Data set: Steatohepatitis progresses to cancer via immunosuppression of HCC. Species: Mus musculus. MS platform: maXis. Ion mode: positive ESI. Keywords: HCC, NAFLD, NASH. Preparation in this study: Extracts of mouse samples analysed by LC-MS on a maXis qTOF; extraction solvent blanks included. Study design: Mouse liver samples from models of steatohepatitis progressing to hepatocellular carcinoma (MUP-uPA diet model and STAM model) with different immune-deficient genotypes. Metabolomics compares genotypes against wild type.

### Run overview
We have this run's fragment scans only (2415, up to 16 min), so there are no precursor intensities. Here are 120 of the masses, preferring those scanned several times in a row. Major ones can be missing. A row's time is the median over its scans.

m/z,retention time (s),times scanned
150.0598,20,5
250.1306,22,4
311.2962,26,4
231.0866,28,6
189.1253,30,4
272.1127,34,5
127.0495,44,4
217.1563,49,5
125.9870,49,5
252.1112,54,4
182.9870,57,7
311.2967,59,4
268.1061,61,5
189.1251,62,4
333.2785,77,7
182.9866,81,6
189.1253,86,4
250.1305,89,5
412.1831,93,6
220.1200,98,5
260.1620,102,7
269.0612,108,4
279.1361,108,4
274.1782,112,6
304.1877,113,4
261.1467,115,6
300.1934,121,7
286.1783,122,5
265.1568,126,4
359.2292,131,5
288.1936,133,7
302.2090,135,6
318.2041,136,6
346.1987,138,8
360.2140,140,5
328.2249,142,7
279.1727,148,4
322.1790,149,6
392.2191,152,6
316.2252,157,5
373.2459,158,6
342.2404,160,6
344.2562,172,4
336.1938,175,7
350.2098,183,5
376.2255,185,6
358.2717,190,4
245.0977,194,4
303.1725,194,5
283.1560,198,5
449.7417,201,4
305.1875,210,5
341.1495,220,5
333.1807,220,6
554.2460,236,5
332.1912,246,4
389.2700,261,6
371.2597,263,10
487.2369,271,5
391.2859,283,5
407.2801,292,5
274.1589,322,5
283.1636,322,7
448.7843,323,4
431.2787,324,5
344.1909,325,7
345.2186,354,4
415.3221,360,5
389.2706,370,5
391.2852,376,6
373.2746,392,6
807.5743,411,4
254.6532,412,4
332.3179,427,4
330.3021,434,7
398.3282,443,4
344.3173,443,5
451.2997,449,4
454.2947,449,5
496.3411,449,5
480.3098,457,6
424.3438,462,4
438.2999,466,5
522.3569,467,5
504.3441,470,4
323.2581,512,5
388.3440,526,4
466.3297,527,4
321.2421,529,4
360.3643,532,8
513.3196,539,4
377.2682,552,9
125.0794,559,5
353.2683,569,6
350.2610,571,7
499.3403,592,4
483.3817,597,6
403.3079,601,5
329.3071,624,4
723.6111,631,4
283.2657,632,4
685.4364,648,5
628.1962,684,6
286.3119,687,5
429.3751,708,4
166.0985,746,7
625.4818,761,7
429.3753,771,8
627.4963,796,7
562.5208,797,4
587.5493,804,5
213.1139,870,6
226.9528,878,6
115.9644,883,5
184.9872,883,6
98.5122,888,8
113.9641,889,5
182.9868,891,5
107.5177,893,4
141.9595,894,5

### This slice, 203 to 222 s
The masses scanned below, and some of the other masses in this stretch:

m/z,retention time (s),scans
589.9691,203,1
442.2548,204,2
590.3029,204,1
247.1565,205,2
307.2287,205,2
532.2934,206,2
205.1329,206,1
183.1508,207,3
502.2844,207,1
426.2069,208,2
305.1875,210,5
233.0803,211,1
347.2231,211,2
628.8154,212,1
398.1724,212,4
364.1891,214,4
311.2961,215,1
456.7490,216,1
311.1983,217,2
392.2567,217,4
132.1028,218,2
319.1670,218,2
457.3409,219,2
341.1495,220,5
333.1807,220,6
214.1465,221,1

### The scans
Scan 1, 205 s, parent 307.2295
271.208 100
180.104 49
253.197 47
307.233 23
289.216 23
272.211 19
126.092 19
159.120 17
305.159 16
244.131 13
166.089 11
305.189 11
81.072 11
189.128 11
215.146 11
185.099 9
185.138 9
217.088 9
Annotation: Ion formula C19H31O3+; adduct and structure open. A better scan would help confirm this. Confidence 0.91.
Possible structures for C19H30O3 [M+H]+ (probability):
  CC12CC(O)C3C(CCC4CC(O)CCC43C)C1CCC2=O 27%
  3beta,7alpha-dihydroxy-5alpha-androstan-17-one, CC12CCC3C(C(O)CC4CC(O)CCC43C)C1CCC2=O 7%
  O=C1CCC2C(CCC3C2CCC2(CCO)C(O)CCC32)C1 5%
  other 61%
Annotated peaks:
  189.128: C13H17O+
  253.197: C19H25+ (3 H2O lost)
  271.208: C19H27O+ (2 H2O lost)
  289.216: C19H29O2+ (H2O lost)

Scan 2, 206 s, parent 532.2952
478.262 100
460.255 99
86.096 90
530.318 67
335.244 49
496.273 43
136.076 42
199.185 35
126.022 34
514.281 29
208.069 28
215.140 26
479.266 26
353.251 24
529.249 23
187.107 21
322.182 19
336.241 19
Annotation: Ion formula C26H46NO8S+; adduct and structure open. Confidence 0.92. Class: Steroids and steroid derivatives. A better scan would help confirm this.
Annotated peaks:
  86.096: C5H12N+
  126.022: C2H8NO3S+
  136.076: C8H10NO+
  335.244: C17H35O6+
  460.255: C26H38NO4S+
  478.262: C26H40NO5S+ (3 H2O lost)
  496.273: C26H42NO6S+ (2 H2O lost)
  514.281: C26H44NO7S+ (H2O lost)

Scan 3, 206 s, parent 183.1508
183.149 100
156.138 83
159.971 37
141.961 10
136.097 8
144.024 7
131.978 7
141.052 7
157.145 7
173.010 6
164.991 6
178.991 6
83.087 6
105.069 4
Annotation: Ion C10H19N2O+, likely [M+H]+ of C10H18N2O; structure open. A better scan would help confirm this. Confidence 0.88.
Annotated peaks:
  83.087: C6H11+
  105.069: C8H9+
  156.138: C9H18NO+ (HCN lost)
  183.149: C10H19N2O+ precursor

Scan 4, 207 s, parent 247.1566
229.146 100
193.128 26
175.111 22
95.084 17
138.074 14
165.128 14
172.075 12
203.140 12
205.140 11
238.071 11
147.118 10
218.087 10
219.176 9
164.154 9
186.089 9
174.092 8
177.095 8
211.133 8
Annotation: Ion formula probably C12H23O5+. A better scan would help confirm this.

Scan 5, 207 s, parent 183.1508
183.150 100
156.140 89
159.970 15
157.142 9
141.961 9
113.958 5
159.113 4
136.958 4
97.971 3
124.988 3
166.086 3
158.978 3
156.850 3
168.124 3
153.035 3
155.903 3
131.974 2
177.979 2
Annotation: Ion formula C10H19N2O+; adduct and structure open. A better scan would help confirm this. Some main peaks are unassigned, so the spectrum may be mixed.

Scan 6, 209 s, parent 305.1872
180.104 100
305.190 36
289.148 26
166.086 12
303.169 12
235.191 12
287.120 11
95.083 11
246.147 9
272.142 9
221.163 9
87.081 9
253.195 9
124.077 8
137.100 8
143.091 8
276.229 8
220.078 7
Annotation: Ion formula probably C17H25N2O3+. A better scan would help confirm this. Confidence 0.79.
Annotated peaks:
  87.081: C5H11O+
  124.077: C7H10NO+
  166.086: C9H12NO2+
  180.104: C10H14NO2+
  221.163: C13H21N2O+ (C4H4O2 lost)
  246.147: C15H20NO2+ (C2H5NO lost)

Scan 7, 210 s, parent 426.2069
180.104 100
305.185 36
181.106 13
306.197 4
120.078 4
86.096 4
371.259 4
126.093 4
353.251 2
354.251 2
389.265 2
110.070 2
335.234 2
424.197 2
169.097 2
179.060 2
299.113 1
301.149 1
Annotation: Tentative formulas, best first: C16H32N3O10+ 0.08.

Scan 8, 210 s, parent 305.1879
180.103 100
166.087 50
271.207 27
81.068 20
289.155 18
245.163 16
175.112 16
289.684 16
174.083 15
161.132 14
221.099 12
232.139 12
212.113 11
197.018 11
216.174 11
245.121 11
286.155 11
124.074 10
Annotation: Ion formula probably C17H25N2O3+. A better scan would help confirm this. Confidence 0.77.
Annotated peaks:
  81.068: C6H9+
  161.132: C12H17+
  166.087: C9H12NO2+
  175.112: C12H15O+
  180.103: C10H14NO2+
  216.174: C15H22N+ (C2H3NO3 lost)
  245.163: C15H21N2O+ (C2H4O2 lost)
  289.155: C16H21N2O3+ (CH4 lost)

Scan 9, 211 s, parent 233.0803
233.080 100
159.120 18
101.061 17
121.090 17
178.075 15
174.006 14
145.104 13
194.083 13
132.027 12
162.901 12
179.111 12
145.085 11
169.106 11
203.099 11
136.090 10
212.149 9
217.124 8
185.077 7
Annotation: Ion formula probably C11H14NaO4+. This ion alone may not settle the call.

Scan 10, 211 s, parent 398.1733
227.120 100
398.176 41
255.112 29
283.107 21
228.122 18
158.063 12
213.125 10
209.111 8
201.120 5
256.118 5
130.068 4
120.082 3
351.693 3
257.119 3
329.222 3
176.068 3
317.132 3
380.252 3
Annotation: Ion C21H24N3O5+, likely [M+H]+ of C21H23N3O5; structure open. Confidence 0.81.
Possible structures for C21H23N3O5 [M+H]+ (probability):
  O=C(Cc1c[nH]c2ccccc12)C(=O)N1CCCC1C(=O)N1CCCC1C(=O)O (in silico) 21%
  other 79%
Annotated peaks:
  227.120: C14H15N2O+
  255.112: C15H15N2O2+
  283.107: C16H15N2O3+

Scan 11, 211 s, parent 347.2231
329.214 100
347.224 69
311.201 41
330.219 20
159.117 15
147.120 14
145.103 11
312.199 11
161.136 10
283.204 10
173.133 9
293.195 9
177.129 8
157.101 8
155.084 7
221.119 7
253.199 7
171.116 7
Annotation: Ion C21H31O4+, likely [M+H]+ of C21H30O4; structure open. Confidence 0.70.
Possible structures (probability):
  CC12CCC(O)CC1=CCC1C2CCC2(C)C1CC1OC12C(=O)CO as [M+H]+ 23%
  CC12CCC(O)CC1=CCC1C2CCC2(C)C3C4COC12OC3CO4 as [M+H]+ 10%
  3a,11b,21-Trihydroxy-20-oxo-5b-pregnan-18-al, CC12CCC(O)CC1CCC1C2C(O)CC2(C=O)C(C(=O)CO)CCC12 as [M+H-H2O]+ 4%
  other 63%
Annotated peaks:
  145.103: C11H13+
  155.084: C12H11+
  157.101: C12H13+
  159.117: C12H15+
  171.116: C13H15+
  173.133: C13H17+
  177.129: C12H17O+
  221.119: C13H17O3+
  283.204: C20H27O+ (CH2O2 + H2O lost)
  311.201: C21H27O2+ (2 H2O lost)
  329.214: C21H29O3+ (H2O lost)
  347.224: C21H31O4+ precursor

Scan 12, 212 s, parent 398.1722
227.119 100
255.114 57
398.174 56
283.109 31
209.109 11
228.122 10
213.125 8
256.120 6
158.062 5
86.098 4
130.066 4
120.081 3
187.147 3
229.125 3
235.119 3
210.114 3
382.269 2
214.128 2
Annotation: Ion C21H24N3O5+, likely [M+H]+ of C21H23N3O5; structure open. Confidence 0.91. Class: Carboxylic acids and derivatives.
Annotated peaks:
  86.098: C5H12N+
  209.109: C14H13N2+
  227.119: C14H15N2O+
  283.109: C16H15N2O3+
  398.174: C21H24N3O5+ precursor

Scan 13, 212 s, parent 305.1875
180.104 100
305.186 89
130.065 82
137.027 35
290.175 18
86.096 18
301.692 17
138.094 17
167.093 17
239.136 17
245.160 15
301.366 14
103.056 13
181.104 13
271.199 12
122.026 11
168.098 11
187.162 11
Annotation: Ion formula probably C17H25N2O3+. A better scan would help confirm this. Confidence 0.77.
Annotated peaks:
  86.096: C5H12N+
  103.056: C8H7+
  130.065: C9H8N+
  180.104: C10H14NO2+
  305.186: C17H25N2O3+ precursor

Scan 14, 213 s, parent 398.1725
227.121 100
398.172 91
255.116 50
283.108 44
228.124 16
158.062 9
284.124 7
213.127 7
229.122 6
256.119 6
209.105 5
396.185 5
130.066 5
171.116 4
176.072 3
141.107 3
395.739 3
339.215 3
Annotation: Ion C21H24N3O5+, likely [M+H]+ of C21H23N3O5; structure open.

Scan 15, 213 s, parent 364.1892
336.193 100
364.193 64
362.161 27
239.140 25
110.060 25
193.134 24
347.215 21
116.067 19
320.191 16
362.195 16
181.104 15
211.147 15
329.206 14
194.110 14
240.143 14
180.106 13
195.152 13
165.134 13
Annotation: Precursor loses CO to 336.193.

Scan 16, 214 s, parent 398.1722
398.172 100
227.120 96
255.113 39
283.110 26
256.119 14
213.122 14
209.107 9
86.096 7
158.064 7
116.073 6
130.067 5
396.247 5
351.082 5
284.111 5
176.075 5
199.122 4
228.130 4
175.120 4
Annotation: Ion C21H24N3O5+, likely [M+H]+ of C21H23N3O5; structure open. Confidence 0.80.
Possible structures for C21H23N3O5 [M+H]+ (probability):
  O=C(Cc1c[nH]c2ccccc12)C(=O)N1CCCC1C(=O)N1CCCC1C(=O)O (in silico) 21%
  other 79%
Annotated peaks:
  86.096: C5H12N+
  199.122: C13H15N2+
  209.107: C14H13N2+
  213.122: C10H17N2O3+
  227.120: C14H15N2O+
  255.113: C15H15N2O2+
  398.172: C21H24N3O5+ precursor

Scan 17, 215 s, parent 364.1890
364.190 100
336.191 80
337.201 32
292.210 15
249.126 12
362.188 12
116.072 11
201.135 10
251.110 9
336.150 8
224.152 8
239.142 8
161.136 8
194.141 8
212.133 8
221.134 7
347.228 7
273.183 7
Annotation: Ion formula probably C18H26N3O5+. A better scan would help confirm this. Confidence 0.86.
Annotated peaks:
  116.072: C5H10NO2+
  221.134: C17H17+
  239.142: C17H19O+
  336.191: C17H26N3O4+ (CO lost)
  364.190: C18H26N3O5+ precursor

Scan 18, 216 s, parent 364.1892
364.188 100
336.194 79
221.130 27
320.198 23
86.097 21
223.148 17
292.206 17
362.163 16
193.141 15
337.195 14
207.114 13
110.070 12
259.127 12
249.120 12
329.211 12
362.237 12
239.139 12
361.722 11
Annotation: Ion formula probably C18H26N3O5+. A better scan would help confirm this. Confidence 0.74.
Annotated peaks:
  86.097: C5H12N+
  110.070: C5H8N3+
  207.114: C11H15N2O2+
  223.148: C17H19+
  239.139: C12H19N2O3+
  259.127: C11H19N2O5+
  320.198: C17H26N3O3+ (CO2 lost)
  336.194: C17H26N3O4+ (CO lost)
  364.188: C18H26N3O5+ precursor

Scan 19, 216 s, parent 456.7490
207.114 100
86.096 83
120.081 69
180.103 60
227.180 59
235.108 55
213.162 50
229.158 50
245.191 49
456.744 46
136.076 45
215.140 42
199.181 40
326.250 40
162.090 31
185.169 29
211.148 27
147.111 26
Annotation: Low-mass fragments fit 147.111 C6H15N2O2+, 86.096 C5H12N+. Possible markers: 86.096 (leucine or isoleucine immonium).

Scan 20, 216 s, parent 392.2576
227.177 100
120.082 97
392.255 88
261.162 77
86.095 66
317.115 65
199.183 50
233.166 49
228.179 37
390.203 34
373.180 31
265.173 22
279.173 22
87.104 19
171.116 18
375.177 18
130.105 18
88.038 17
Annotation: Tentatively Phe-Ile-Leu, CCC(C)C(NC(=O)C(N)Cc1ccccc1)C(=O)NC(CC(C)C)C(=O)O or a related isomer (C21H33N3O4, [M+H]+). A better scan would help confirm this. Confidence 0.52.
Annotated peaks:
  86.095: C5H12N+
  88.038: C3H6NO2+
  120.082: C8H10N+
  171.116: C13H15+
  233.166: C14H21N2O+
  279.173: C20H23O+
  392.255: C21H34N3O4+ precursor

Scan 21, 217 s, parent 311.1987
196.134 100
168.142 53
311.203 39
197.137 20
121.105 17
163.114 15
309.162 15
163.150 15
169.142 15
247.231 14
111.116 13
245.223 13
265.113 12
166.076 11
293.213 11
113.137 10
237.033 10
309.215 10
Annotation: Ion formula probably C16H27N2O4+. A better scan would help confirm this. Some main peaks are unassigned, so the spectrum may be mixed.

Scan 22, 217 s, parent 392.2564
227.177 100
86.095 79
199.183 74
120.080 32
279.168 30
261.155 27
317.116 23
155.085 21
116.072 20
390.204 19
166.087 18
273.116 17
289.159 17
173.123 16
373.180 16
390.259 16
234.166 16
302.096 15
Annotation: Ion formula probably C21H34N3O4+.

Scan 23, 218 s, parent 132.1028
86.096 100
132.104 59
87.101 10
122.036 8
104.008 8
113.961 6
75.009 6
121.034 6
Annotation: Low-mass fragments fit 86.096 C5H12N+. Possible markers: 86.096 (leucine or isoleucine immonium). Tentative formulas, best first: C6H14NO2+ 0.35.

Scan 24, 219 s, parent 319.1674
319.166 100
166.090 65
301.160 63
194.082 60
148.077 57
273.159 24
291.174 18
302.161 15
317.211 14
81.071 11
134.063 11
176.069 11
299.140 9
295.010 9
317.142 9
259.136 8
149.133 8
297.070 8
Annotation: Ion formula C17H23N2O4+; adduct and structure open. A better scan would help confirm this.

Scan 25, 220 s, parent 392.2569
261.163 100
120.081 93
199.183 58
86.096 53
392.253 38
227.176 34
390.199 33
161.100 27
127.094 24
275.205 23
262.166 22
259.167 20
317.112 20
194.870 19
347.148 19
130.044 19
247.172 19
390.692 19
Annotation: Ion formula C21H34N3O4+; adduct and structure open. A better scan would help confirm this. Some main peaks are unassigned, so the spectrum may be mixed.

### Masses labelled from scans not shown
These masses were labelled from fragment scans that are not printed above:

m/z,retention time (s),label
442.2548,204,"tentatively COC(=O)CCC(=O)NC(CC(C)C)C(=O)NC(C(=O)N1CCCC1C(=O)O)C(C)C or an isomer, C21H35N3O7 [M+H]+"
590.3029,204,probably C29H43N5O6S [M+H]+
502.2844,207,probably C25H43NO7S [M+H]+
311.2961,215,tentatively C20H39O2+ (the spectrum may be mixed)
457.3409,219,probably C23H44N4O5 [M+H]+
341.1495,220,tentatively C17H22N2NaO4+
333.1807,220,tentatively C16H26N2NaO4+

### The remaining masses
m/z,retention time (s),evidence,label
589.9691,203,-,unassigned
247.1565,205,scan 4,tentatively C12H23O5+
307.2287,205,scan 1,probably C19H31O3+
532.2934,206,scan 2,probably C26H46NO8S+
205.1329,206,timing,probably [M+Na]+ of the molecule that gives 183.1508 (C10H18N2O)
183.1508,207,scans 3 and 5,probably C10H18N2O [M+H]+
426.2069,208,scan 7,unassigned
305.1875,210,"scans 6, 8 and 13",tentatively C17H25N2O3+
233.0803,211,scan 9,tentatively C11H14NaO4+
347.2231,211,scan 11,probably C21H30O4 [M+H]+
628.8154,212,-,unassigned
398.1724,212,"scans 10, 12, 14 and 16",probably C21H23N3O5 [M+H]+
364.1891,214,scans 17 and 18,tentatively C18H26N3O5+
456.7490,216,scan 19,unassigned
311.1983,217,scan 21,tentatively C16H27N2O4+ (the spectrum may be mixed)
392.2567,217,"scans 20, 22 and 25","tentatively Phe-Ile-Leu or an isomer, C21H33N3O4 [M+H]+"
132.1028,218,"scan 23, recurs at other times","unassigned (perhaps background, or a peak's tail)"
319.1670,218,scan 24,probably C17H23N2O4+
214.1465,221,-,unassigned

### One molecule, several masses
- At 207 s, 2 masses probably come from one molecule, C10H18N2O: 183.1508 [M+H]+ and 205.1329 [M+Na]+.